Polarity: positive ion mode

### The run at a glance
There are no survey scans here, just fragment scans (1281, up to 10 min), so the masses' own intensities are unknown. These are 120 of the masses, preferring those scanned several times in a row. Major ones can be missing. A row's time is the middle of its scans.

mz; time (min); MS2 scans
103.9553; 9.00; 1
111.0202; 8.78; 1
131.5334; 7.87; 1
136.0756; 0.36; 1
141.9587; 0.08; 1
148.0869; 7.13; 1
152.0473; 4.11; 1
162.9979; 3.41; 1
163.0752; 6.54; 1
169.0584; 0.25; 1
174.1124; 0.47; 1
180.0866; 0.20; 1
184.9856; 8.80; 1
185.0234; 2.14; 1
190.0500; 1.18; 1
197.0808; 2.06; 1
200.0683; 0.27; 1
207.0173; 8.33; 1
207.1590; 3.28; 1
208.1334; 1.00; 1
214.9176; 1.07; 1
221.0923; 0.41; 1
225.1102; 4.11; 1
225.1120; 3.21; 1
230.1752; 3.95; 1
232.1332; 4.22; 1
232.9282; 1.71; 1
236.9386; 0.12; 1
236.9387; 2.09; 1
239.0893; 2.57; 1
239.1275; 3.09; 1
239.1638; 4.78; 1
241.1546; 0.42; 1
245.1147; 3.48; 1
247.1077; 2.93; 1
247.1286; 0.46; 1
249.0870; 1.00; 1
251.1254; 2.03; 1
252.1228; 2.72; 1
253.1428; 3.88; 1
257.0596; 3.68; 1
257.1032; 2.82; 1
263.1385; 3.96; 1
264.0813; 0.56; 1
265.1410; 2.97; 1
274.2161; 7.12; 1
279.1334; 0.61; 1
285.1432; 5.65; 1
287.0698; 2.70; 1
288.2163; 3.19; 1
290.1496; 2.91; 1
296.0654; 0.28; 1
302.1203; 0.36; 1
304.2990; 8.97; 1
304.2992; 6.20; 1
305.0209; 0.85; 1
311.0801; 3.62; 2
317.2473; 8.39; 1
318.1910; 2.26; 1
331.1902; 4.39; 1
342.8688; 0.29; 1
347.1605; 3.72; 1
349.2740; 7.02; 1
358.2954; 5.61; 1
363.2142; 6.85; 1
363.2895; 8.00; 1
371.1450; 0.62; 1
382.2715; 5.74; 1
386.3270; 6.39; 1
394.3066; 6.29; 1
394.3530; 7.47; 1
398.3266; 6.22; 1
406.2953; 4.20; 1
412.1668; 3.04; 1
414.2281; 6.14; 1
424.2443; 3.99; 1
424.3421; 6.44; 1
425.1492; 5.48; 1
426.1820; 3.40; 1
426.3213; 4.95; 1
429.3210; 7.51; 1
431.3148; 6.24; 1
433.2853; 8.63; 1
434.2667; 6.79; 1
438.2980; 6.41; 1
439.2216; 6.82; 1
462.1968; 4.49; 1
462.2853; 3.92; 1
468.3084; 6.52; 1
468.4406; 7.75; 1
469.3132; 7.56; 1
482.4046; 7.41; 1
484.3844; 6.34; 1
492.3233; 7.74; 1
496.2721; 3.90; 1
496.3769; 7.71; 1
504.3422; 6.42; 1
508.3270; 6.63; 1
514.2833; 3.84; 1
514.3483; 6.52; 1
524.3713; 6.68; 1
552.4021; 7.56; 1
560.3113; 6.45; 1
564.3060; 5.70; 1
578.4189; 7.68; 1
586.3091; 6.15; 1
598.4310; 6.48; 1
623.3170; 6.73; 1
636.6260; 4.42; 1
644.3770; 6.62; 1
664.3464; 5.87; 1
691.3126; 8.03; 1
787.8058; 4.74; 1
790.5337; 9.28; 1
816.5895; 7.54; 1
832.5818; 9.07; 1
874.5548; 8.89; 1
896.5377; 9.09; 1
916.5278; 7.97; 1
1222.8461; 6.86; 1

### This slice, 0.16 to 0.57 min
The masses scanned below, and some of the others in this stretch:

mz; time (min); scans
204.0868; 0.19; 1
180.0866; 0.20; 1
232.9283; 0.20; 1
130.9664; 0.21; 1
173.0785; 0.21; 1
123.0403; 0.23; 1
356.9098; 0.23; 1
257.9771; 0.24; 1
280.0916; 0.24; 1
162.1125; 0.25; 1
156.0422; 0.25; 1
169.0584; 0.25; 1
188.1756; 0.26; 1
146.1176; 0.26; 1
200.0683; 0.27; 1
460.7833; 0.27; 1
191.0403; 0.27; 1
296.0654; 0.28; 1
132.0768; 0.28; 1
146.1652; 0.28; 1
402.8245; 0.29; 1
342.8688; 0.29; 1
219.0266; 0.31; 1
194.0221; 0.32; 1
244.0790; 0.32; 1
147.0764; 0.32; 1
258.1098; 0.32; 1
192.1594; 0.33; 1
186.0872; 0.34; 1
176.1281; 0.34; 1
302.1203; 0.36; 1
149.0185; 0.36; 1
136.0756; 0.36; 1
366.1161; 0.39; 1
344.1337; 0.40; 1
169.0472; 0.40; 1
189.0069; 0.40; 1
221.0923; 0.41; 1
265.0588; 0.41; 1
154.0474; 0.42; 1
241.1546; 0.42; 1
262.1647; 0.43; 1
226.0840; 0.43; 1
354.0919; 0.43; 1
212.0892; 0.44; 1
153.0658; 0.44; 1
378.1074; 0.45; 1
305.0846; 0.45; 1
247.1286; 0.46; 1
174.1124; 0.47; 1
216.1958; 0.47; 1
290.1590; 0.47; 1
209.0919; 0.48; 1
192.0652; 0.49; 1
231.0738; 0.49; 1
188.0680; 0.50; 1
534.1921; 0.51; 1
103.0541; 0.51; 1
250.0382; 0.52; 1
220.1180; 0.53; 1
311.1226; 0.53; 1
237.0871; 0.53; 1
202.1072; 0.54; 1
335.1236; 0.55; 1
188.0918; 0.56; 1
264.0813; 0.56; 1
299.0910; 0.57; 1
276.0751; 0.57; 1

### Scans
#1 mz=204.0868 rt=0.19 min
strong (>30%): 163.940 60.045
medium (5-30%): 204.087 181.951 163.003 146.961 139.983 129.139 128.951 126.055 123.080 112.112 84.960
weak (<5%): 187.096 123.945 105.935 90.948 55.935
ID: Ion formula C8H14NO5+; adduct and structure open. This scan alone may not settle the call.

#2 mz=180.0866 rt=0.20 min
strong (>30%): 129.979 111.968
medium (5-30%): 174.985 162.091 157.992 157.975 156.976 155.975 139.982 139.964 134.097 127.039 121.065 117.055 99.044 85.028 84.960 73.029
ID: Best ion formula, uncertain: C6H14NO5+. Some main peaks are unassigned, so the spectrum may be mixed.

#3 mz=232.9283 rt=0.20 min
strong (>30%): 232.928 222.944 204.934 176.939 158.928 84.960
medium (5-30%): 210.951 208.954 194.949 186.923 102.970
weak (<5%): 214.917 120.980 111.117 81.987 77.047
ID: Likely inorganic or metal-containing ion.

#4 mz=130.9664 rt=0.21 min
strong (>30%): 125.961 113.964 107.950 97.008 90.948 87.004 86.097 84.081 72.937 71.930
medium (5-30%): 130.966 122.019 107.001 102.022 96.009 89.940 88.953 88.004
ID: Likely iron adduct ion: FeC2H5NO2+. This scan alone may not settle the call.

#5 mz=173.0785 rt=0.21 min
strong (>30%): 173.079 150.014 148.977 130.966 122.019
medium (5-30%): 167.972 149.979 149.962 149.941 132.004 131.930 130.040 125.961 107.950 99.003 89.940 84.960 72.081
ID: Likely inorganic or metal-containing ion. This scan alone may not settle the call.

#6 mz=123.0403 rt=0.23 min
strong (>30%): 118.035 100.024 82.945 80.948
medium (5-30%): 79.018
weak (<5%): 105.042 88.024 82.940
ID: Likely magnesium adduct ion: MgC4H7N2O+.

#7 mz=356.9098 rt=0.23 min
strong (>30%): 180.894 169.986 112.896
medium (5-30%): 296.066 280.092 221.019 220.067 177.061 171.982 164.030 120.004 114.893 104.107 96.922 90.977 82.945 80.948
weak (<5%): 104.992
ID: Likely inorganic or metal-containing ion.

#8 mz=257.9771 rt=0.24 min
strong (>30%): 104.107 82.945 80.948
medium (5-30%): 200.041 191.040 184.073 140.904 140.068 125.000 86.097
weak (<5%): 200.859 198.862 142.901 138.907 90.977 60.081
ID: Likely inorganic or metal-containing ion. This scan alone may not settle the call.

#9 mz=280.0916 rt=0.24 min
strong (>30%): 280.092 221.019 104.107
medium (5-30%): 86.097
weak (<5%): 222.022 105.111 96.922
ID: [M+Na]+ of C8H20NO6P: Glycero-3-phosphocholine, C[N+](C)(C)CCOP(=O)([O-])OCC(O)CO. Likely class: Glycerophospholipids.
Candidates for C8H20NO6P [M+Na]+, with the chance of each:
  Glycero-3-phosphocholine, C[N+](C)(C)CCOP(=O)([O-])OCC(O)CO, p=0.98
  not listed, p=0.02
Fragment ions:
  280.092 = C8H20NNaO6P+ (precursor)
  221.019 = C5H11NaO6P+ (*CCOP(=O)([O-])OCC(O)CO)
  104.107 = C5H14NO+ choline
  86.097 = C5H12N+ (C3H8NaO6P lost)

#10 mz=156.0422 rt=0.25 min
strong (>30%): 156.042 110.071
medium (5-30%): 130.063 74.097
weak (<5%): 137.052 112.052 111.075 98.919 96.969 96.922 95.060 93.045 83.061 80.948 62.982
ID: Likely inorganic or metal-containing ion. This scan alone may not settle the call.

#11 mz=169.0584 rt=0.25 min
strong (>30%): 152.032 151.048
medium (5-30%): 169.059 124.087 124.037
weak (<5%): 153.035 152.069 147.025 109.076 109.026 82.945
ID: [M+Na]+ of C5H10N2O3: Glutamine, NC(=O)CCC(N)C(=O)O. Likely class: Carboxylic acids and derivatives.
Candidates for C5H10N2O3 [M+Na]+, with the chance of each:
  Glutamine, NC(=O)CCC(N)C(=O)O, p=0.93
  not listed, p=0.07
Fragment ions:
  169.059 = C5H10N2NaO3+ (precursor)
  152.032 = C5H7NNaO3+ (NH3 lost)
  151.048 = C5H8N2NaO2+ (H2O lost)
  124.037 = C4H7NNaO2+ (CH3NO lost)

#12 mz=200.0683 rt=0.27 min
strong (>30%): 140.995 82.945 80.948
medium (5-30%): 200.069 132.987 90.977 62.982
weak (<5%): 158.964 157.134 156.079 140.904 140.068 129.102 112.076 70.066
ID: Ion formula C7H15KNO3+; adduct and structure open. Another ion of the same compound would help confirm this. Some main peaks are unassigned, so the spectrum may be mixed.

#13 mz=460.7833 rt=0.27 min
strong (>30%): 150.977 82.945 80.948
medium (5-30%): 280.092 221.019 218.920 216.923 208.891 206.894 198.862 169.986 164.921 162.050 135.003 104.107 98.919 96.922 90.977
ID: Likely inorganic or metal-containing ion.

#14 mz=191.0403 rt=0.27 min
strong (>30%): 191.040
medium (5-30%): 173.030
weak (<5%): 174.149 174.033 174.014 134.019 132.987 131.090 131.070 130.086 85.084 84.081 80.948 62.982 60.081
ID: Elutes with scan 11, and the two masses fit one molecule, C5H10N2O3, as [M+Na]+ there and [M+2Na-H]+ here. Without that clue: Neutral losses: H2O to 173.030.

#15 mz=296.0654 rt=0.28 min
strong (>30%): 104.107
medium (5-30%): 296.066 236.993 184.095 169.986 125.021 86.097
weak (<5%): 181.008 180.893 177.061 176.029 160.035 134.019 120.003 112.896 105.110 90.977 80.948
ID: Elutes with scan 9, and together they fit one molecule, C8H20NO6P, as [M+Na]+ there and [M+K]+ here. Likely Glycero-3-phosphocholine, C[N+](C)(C)CCOP(=O)([O-])OCC(O)CO (C8H20NO6P, [M+K]+).
Candidates for C8H20NO6P [M+K]+, with the chance of each:
  Glycero-3-phosphocholine, C[N+](C)(C)CCOP(=O)([O-])OCC(O)CO, p=0.80
  not listed, p=0.20
Fragment ions:
  296.066 = C8H20KNO6P+ (precursor)
  236.993 = C5H11KO6P+ (*CCOP(=O)([O-])OCC(O)CO)
  104.107 = C5H14NO+ choline
  86.097 = C5H12N+

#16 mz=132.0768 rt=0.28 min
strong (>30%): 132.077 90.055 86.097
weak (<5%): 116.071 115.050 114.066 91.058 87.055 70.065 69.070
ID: Likely Creatine, CN(CC(=O)O)C(=N)N (C4H9N3O2, [M+H]+). Likely class: Carboxylic acids and derivatives.
Candidates for C4H9N3O2 [M+H]+, with the chance of each:
  Creatine, CN(CC(=O)O)C(=N)N, p=0.89
  not listed, p=0.11
Fragment ions:
  132.077 = C4H10N3O2+ (precursor)
  90.055 = C3H8NO2+ (CH2N2 lost)

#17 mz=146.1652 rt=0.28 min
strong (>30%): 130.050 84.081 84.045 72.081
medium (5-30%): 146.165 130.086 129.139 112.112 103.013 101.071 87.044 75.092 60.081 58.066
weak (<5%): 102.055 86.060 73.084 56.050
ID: Ion formula C7H20N3+; adduct and structure open. Some main peaks are unassigned, so the spectrum may be mixed.

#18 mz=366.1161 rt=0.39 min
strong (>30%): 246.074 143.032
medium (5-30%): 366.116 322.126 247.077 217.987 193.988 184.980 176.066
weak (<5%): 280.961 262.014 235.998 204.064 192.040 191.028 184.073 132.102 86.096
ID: C15H21NNaO8+; most likely C15H21NO8 as [M+Na]+. No structure assigned. Likely class: Carboxylic acids and derivatives.
Candidates for C15H21NO8 [M+Na]+, with the chance of each:
  O=CC(NC(Cc1ccc(O)cc1)C(=O)O)C(O)C(O)C(O)CO (in silico), p=0.09
  N-(1-deoxy-fructopyranos-1-yl)-tyrosine betaine, O=C(O)C(Cc1ccc(O)cc1)NCC1(O)OCC(O)C(O)C1O, p=0.07
  O=C(O)C(Cc1ccc(O)cc1)N=CC(O)C(O)C(O)C(O)CO (in silico), p=0.03
  not listed, p=0.81
Fragment ions:
  366.116 = C15H21NNaO8+ (precursor)
  322.126 = C14H21NNaO6+ (CO2 lost)
  246.074 = C11H13NNaO4+ (C4H8O4 lost)
  143.032 = C4H8NaO4+

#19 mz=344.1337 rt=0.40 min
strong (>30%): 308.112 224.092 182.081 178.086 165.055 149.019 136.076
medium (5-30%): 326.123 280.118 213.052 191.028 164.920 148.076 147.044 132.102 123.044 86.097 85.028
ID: Elutes with scan 18, and the two masses fit one molecule, C15H21NO8, as [M+Na]+ there and [M+H]+ here. The ion is then C15H22NO8+.
Fragment ions:
  326.123 = C15H20NO7+ (H2O lost)
  308.112 = C15H18NO6+ (2 H2O lost)
  280.118 = C14H18NO5+ (CH2O2 + H2O lost)
  224.092 = C11H14NO4+ (C4H8O4 lost)
  182.081 = C9H12NO3+ (C6H10O5 lost)
  178.086 = C10H12NO2+ (C5H10O6 lost)
  165.055 = C9H9O3+ (C6H13NO5 lost)
  148.076 = C9H10NO+ (C6H12O7 lost)
  147.044 = C9H7O2+ (C6H15NO6 lost)
  136.076 = C8H10NO+
  132.102 = C6H14NO2+
  123.044 = C7H7O2+
  86.097 = C5H12N+
  85.028 = C4H5O2+

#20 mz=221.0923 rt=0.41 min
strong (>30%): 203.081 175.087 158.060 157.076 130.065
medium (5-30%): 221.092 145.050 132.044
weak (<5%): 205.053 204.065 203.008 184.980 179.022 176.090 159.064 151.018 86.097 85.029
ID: C11H13N2O3+; most likely C11H12N2O3 as [M+H]+. No structure assigned.
Candidates for C11H12N2O3 [M+H]+, with the chance of each:
  Oxindolylalanine, NC(CC1C(=O)Nc2ccccc21)C(=O)O, p=0.33
  O=C(O)C1CC2(O)c3ccccc3NC2N1, p=0.12
  O=CC1CC2(O)c3ccccc3NC2(O)N1, p=0.05
  not listed, p=0.50
Fragment ions:
  221.092 = C11H13N2O3+ (precursor)
  203.081 = C11H11N2O2+ (H2O lost)
  175.087 = C10H11N2O+ (CH2O2 lost)
  158.060 = C10H8NO+ (CH5NO2 lost)
  157.076 = C10H9N2+ (CH2O2 + H2O lost)
  132.044 = C8H6NO+ (C3H7NO2 lost)
  130.065 = C9H8N+ (C2H5NO3 lost)
  85.029 = C4H5O2+ (C7H8N2O lost)

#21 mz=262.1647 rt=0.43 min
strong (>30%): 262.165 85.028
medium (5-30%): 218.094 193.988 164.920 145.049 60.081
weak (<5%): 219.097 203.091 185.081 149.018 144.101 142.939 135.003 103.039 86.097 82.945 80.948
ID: acylcarnitine; CAR 5:0;O; C12H23NO5; [M+H]+.
Fragment ions:
  262.165 = C12H24NO5+ (precursor)
  145.049 = C6H9O4+ (C6H15NO lost)
  103.039 = C4H7O3+ (C8H17NO2 lost)
  85.028 = C4H5O2+ (C8H19NO3 lost)
  60.081 = C3H10N+

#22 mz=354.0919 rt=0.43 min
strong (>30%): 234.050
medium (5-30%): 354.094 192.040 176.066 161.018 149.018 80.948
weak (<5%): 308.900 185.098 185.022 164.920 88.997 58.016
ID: C15H17FN3O4S+ fits the precursor's mass; [M+H]+ of C15H16FN3O4S. Structure not assigned.
Fragment ions:
  354.094 = C15H17FN3O4S+ (precursor)
  192.040 = C8H6N3O3+ (C7H11FOS lost)
  161.018 = C5H6FN2OS+ (C10H11NO3 lost)
  149.018 = C4H6FN2OS+

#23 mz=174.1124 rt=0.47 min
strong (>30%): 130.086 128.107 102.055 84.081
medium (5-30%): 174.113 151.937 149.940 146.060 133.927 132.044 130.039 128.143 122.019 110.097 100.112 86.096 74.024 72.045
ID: C8H16NO3+; most likely C8H15NO3 as [M+H]+. No structure assigned. Likely class: Carboxylic acids and derivatives.
Fragment ions:
  174.113 = C8H16NO3+ (precursor)
  130.086 = C6H12NO2+ (C2H4O lost)
  128.107 = C7H14NO+ (CH2O2 lost)
  110.097 = C7H12N+ (CH2O2 + H2O lost)
  102.055 = C4H8NO2+ (C4H8O lost)
  100.112 = C6H14N+ (C2H2O3 lost)
  86.096 = C5H12N+ (C3H4O3 lost)
  84.081 = C5H10N+ (C3H6O3 lost)
  74.024 = C2H4NO2+ (C6H12O lost)
  72.045 = C3H6NO+ (C5H10O2 lost)

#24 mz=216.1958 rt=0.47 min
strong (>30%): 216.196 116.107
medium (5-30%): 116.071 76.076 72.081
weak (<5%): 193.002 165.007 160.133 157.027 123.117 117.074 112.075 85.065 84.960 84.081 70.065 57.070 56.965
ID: C12H26NO2+; most likely C12H25NO2 as [M+H]+. No structure assigned.
Candidates, with the chance of each:
  1-(2-hydroxypropyl)-2,2,6,6-tetramethylpiperidin-4-ol, CC(O)CN1C(C)(C)CC(O)CC1(C)C as [M+H]+, p=0.13
  1-(3-hydroxypropyl)-2,2,6,6-tetramethylpiperidin-4-ol, CC1(C)CC(O)CC(C)(C)N1CCCO as [M+H]+ (in silico), p=0.11
  CC1(C)CC(O)CC(C)(C)[N+]1(C)CCO as [M]+, p=0.04
  1-(2-methoxyethyl)-2,2,6,6-tetramethylpiperidin-4-ol, COCCN1C(C)(C)CC(O)CC1(C)C as [M+H]+, p=0.04
  not listed, p=0.68
Fragment ions:
  216.196 = C12H26NO2+ (precursor)
  116.107 = C6H14NO+ (C6H12O lost)
  116.071 = C5H10NO2+ (C7H16 lost)
  85.065 = C5H9O+ (C7H17NO lost)
  84.081 = C5H10N+ (C7H16O2 lost)
  76.076 = C3H10NO+ (C9H16O lost)
  72.081 = C4H10N+ (C8H16O2 lost)
  70.065 = C4H8N+ (C8H18O2 lost)

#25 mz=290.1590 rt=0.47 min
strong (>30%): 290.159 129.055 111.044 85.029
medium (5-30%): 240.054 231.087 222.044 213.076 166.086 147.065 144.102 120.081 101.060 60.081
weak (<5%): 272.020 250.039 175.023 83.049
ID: [M+H]+ of CAR 6:1;O2, C13H23NO6; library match, given at the level the spectrum supports. Only the carbons, unsaturation and extra oxygens of the chain are known.
Fragment ions:
  290.159 = C13H24NO6+ (precursor)
  231.087 = C10H15O6+ (C3H9N lost)
  213.076 = C10H13O5+
  144.102 = C7H14NO2+ (C6H10O4 lost)
  129.055 = C6H9O3+ (C7H15NO3 lost)
  111.044 = C6H7O2+ (C7H17NO4 lost)
  101.060 = C5H9O2+ (C8H15NO4 lost)
  85.029 = C4H5O2+
  83.049 = C5H7O+
  60.081 = C3H10N+

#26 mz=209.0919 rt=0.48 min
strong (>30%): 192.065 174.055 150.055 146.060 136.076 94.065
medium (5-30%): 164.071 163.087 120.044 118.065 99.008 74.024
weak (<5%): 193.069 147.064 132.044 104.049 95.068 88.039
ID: [M+H]+, C10H12N2O3, Nc1ccccc1C(=O)CC(N)C(=O)O, Kynurenine [level 2]. Class: Organooxygen compounds.
Fragment ions:
  192.065 = C10H10NO3+ (NH3 lost)
  174.055 = C10H8NO2+ (H2O + NH3 lost)
  164.071 = C9H10NO2+ (CH3NO lost)
  163.087 = C9H11N2O+ (CH2O2 lost)
  150.055 = C8H8NO2+ (C2H5NO lost)
  146.060 = C9H8NO+ (CH5NO2 lost)
  136.076 = C8H10NO+ (*CC(=O)c1ccccc1N)
  132.044 = C8H6NO+ (C2H7NO2 lost)
  120.044 = C7H6NO+ (*C(=O)c1ccccc1N)
  118.065 = C8H8N+ (C2H5NO3 lost)
  104.049 = C7H6N+ (C3H7NO3 lost)
  99.008 = C4H3O3+ (C6H10N2 lost)
  94.065 = C6H8N+ (*c1ccccc1N)
  88.039 = C3H6NO2+ (C7H7NO lost)
  74.024 = C2H4NO2+ (C8H9NO lost)

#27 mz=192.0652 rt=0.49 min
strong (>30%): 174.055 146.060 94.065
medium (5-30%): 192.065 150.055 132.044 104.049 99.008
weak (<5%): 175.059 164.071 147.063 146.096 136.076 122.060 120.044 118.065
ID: Appears at about the same time as scan 26, and the two masses fit one molecule, C10H12N2O3, as [M+H]+ there and [M+H-NH3]+ here. That would make the ion C10H10NO3+.
Fragment ions:
  192.065 = C10H10NO3+ (precursor)
  174.055 = C10H8NO2+ (H2O lost)
  150.055 = C8H8NO2+ (C2H2O lost)
  146.060 = C9H8NO+ (CH2O2 lost)
  132.044 = C8H6NO+ (C2H4O2 lost)
  104.049 = C7H6N+ (C3H4O3 lost)
  99.008 = C4H3O3+ (C6H7N lost)
  94.065 = C6H8N+ (C4H2O3 lost)

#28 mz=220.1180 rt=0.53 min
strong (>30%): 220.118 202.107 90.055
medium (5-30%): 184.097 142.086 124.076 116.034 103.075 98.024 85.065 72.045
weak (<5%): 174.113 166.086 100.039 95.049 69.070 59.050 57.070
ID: pantothenic acid, C9H17NO5, [M+H]+, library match (level 2). SMILES OC(=O)CCNC(=O)C(O)C(C)(C)CO. Compound class: Organic oxygen compounds / Organooxygen compounds.
Fragment ions:
  220.118 = C9H18NO5+ (precursor)
  202.107 = C9H16NO4+ (H2O lost)
  184.097 = C9H14NO3+ (2 H2O lost)
  174.113 = C8H16NO3+ (CH2O2 lost)
  166.086 = C9H12NO2+ (3 H2O lost)
  142.086 = C7H12NO2+ (C2H6O3 lost)
  124.076 = C7H10NO+
  116.034 = C4H6NO3+ (*C(=O)NCCC(=O)O)
  103.075 = C5H11O2+ (*C(O)C(C)(C)CO)
  100.039 = C4H6NO2+ (C5H12O3 lost)
  98.024 = C4H4NO2+
  95.049 = C6H7O+
  90.055 = C3H8NO2+ (C6H10O3 lost)
  85.065 = C5H9O+ (C4H9NO4 lost)
  72.045 = C3H6NO+ (C6H12O4 lost)
  69.070 = C5H9+ (C4H9NO5 lost)
  59.050 = C3H7O+ (C6H11NO4 lost)
  57.070 = C4H9+ (C5H9NO5 lost)

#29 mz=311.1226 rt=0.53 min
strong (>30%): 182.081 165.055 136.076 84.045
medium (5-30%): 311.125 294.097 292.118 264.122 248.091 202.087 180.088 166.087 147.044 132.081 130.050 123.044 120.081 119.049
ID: Level 3: C14H18N2O6 | [M+H]+ | Glutamyltyrosine or isomer | NC(CCC(O)=NC(Cc1ccc(O)cc1)C(=O)O)C(=O)O. (Organic acids and derivatives > Carboxylic acids and derivatives).
Fragment ions:
  311.125 = C14H19N2O6+ (precursor)
  294.097 = C14H16NO6+ (NH3 lost)
  202.087 = C12H12NO2+ (C2H7NO4 lost)
  182.081 = C9H12NO3+ (C5H7NO3 lost)
  165.055 = C9H9O3+ (C5H10N2O3 lost)
  147.044 = C9H7O2+ (C5H12N2O4 lost)
  136.076 = C8H10NO+ (C6H9NO5 lost)
  130.050 = C5H8NO3+ (C9H11NO3 lost)
  123.044 = C7H7O2+ (C7H12N2O4 lost)
  119.049 = C8H7O+ (C6H12N2O5 lost)
  84.045 = C4H6NO+

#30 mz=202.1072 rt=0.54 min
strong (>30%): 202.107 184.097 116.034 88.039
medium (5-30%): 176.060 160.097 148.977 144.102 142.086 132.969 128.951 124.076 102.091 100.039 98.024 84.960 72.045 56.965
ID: Elutes with scan 28, and together they fit one molecule, C9H17NO5, as [M+H]+ there and [M+H-H2O]+ here. That would make the ion C9H16NO4+.
Fragment ions:
  202.107 = C9H16NO4+ (precursor)
  184.097 = C9H14NO3+ (H2O lost)
  160.097 = C7H14NO3+ (C2H2O lost)
  144.102 = C7H14NO2+ (C2H2O2 lost)
  142.086 = C7H12NO2+ (C2H4O2 lost)
  124.076 = C7H10NO+ (C2H6O3 lost)
  116.034 = C4H6NO3+ (C5H10O lost)
  102.091 = C5H12NO+ (C4H4O3 lost)
  100.039 = C4H6NO2+ (C5H10O2 lost)
  98.024 = C4H4NO2+ (C5H12O2 lost)
  88.039 = C3H6NO2+ (C6H10O2 lost)
  72.045 = C3H6NO+ (C6H10O3 lost)

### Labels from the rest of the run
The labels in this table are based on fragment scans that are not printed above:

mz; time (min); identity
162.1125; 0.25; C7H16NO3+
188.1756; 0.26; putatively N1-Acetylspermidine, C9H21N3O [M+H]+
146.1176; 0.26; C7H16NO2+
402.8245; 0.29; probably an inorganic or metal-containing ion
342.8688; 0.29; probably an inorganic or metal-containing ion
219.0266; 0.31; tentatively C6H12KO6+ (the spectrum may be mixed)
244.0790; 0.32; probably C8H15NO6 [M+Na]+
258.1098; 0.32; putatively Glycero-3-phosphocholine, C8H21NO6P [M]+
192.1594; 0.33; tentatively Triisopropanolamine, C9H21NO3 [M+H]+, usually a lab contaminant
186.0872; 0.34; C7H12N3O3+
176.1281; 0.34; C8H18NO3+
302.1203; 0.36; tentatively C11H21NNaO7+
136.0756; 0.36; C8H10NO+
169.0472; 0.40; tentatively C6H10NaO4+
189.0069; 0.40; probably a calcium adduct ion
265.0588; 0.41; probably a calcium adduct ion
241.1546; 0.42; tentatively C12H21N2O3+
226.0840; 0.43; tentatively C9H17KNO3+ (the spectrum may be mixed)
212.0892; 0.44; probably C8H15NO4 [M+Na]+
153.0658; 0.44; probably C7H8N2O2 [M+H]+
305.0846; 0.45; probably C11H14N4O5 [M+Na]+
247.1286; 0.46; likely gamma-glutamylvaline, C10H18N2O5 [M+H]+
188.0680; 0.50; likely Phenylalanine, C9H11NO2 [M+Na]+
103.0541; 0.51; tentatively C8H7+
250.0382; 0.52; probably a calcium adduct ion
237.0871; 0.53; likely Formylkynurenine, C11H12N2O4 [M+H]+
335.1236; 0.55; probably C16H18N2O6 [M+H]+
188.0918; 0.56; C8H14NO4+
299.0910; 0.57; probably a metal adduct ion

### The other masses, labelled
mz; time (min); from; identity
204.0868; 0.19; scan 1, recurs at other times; probably C8H14NO5+ (perhaps background, or a peak's tail)
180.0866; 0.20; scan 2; tentatively C6H14NO5+ (the spectrum may be mixed)
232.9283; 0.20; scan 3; probably an inorganic or metal-containing ion
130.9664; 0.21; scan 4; probably an iron adduct ion
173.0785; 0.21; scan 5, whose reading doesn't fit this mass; unknown
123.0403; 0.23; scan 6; probably a magnesium adduct ion
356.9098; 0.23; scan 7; probably an inorganic or metal-containing ion
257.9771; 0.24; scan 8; probably an inorganic or metal-containing ion
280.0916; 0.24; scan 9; Glycero-3-phosphocholine, C8H20NO6P [M+Na]+
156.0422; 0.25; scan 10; probably an inorganic or metal-containing ion
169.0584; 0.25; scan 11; Glutamine, C5H10N2O3 [M+Na]+
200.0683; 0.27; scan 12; probably C7H15KNO3+ (the spectrum may be mixed)
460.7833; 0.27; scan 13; probably an inorganic or metal-containing ion
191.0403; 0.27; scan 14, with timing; probably [M+2Na-H]+ of the molecule that gives 169.0584 (Glutamine)
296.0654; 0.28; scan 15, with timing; probably [M+K]+ of the molecule that gives 280.0916 (Glycero-3-phosphocholine)
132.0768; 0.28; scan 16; likely Creatine, C4H9N3O2 [M+H]+
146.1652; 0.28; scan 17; probably C7H20N3+ (the spectrum may be mixed)
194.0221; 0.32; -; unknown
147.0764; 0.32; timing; probably [M+H]+ of the molecule that gives 169.0584 (Glutamine)
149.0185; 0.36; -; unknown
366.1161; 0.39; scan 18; probably C15H21NO8 [M+Na]+
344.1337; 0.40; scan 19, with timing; probably [M+H]+ of the molecule that gives 366.1161 (C15H21NO8)
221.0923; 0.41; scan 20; probably C11H12N2O3 [M+H]+
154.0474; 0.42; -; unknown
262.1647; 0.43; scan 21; CAR 5:0;O, C12H23NO5 [M+H]+
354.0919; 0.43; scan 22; probably C15H16FN3O4S [M+H]+
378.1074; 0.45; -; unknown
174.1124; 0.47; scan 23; probably C8H15NO3 [M+H]+
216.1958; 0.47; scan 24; probably C12H25NO2 [M+H]+
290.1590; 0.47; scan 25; putatively CAR 6:1;O2, C13H23NO6 [M+H]+
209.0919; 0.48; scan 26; putatively Kynurenine, C10H12N2O3 [M+H]+
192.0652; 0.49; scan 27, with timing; probably [M+H-NH3]+ of the molecule that gives 209.0919 (putatively Kynurenine)
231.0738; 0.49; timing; probably [M+Na]+ of the molecule that gives 209.0919 (putatively Kynurenine)
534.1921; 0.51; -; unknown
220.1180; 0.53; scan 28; putatively pantothenic acid, C9H17NO5 [M+H]+
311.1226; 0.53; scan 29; tentatively Glutamyltyrosine or an isomer, C14H18N2O6 [M+H]+
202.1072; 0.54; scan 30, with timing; probably [M+H-H2O]+ of the molecule that gives 220.1180 (putatively pantothenic acid)
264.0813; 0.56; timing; probably [M+2Na-H]+ of the molecule that gives 220.1180 (putatively pantothenic acid)
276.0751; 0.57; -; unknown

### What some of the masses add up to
- At 0.24 min, 2 masses probably come from one molecule, Glycero-3-phosphocholine (C8H20NO6P): 280.0916 [M+Na]+ and 296.0654 [M+K]+.
- At 0.25 min, 3 masses probably come from one molecule, Glutamine (C5H10N2O3): 169.0584 [M+Na]+, 147.0764 [M+H]+ and 191.0403 [M+2Na-H]+.
- At 0.39 min, 2 masses probably come from one molecule, C15H21NO8: 366.1161 [M+Na]+ and 344.1337 [M+H]+.
- At 0.48 min, 3 masses probably come from one molecule, putatively Kynurenine (C10H12N2O3): 209.0919 [M+H]+, 231.0738 [M+Na]+ and 192.0652 [M+H-NH3]+.
- At 0.53 min, 3 masses probably come from one molecule, putatively pantothenic acid (C9H17NO5): 220.1180 [M+H]+, 202.1072 [M+H-H2O]+ and 264.0813 [M+2Na-H]+.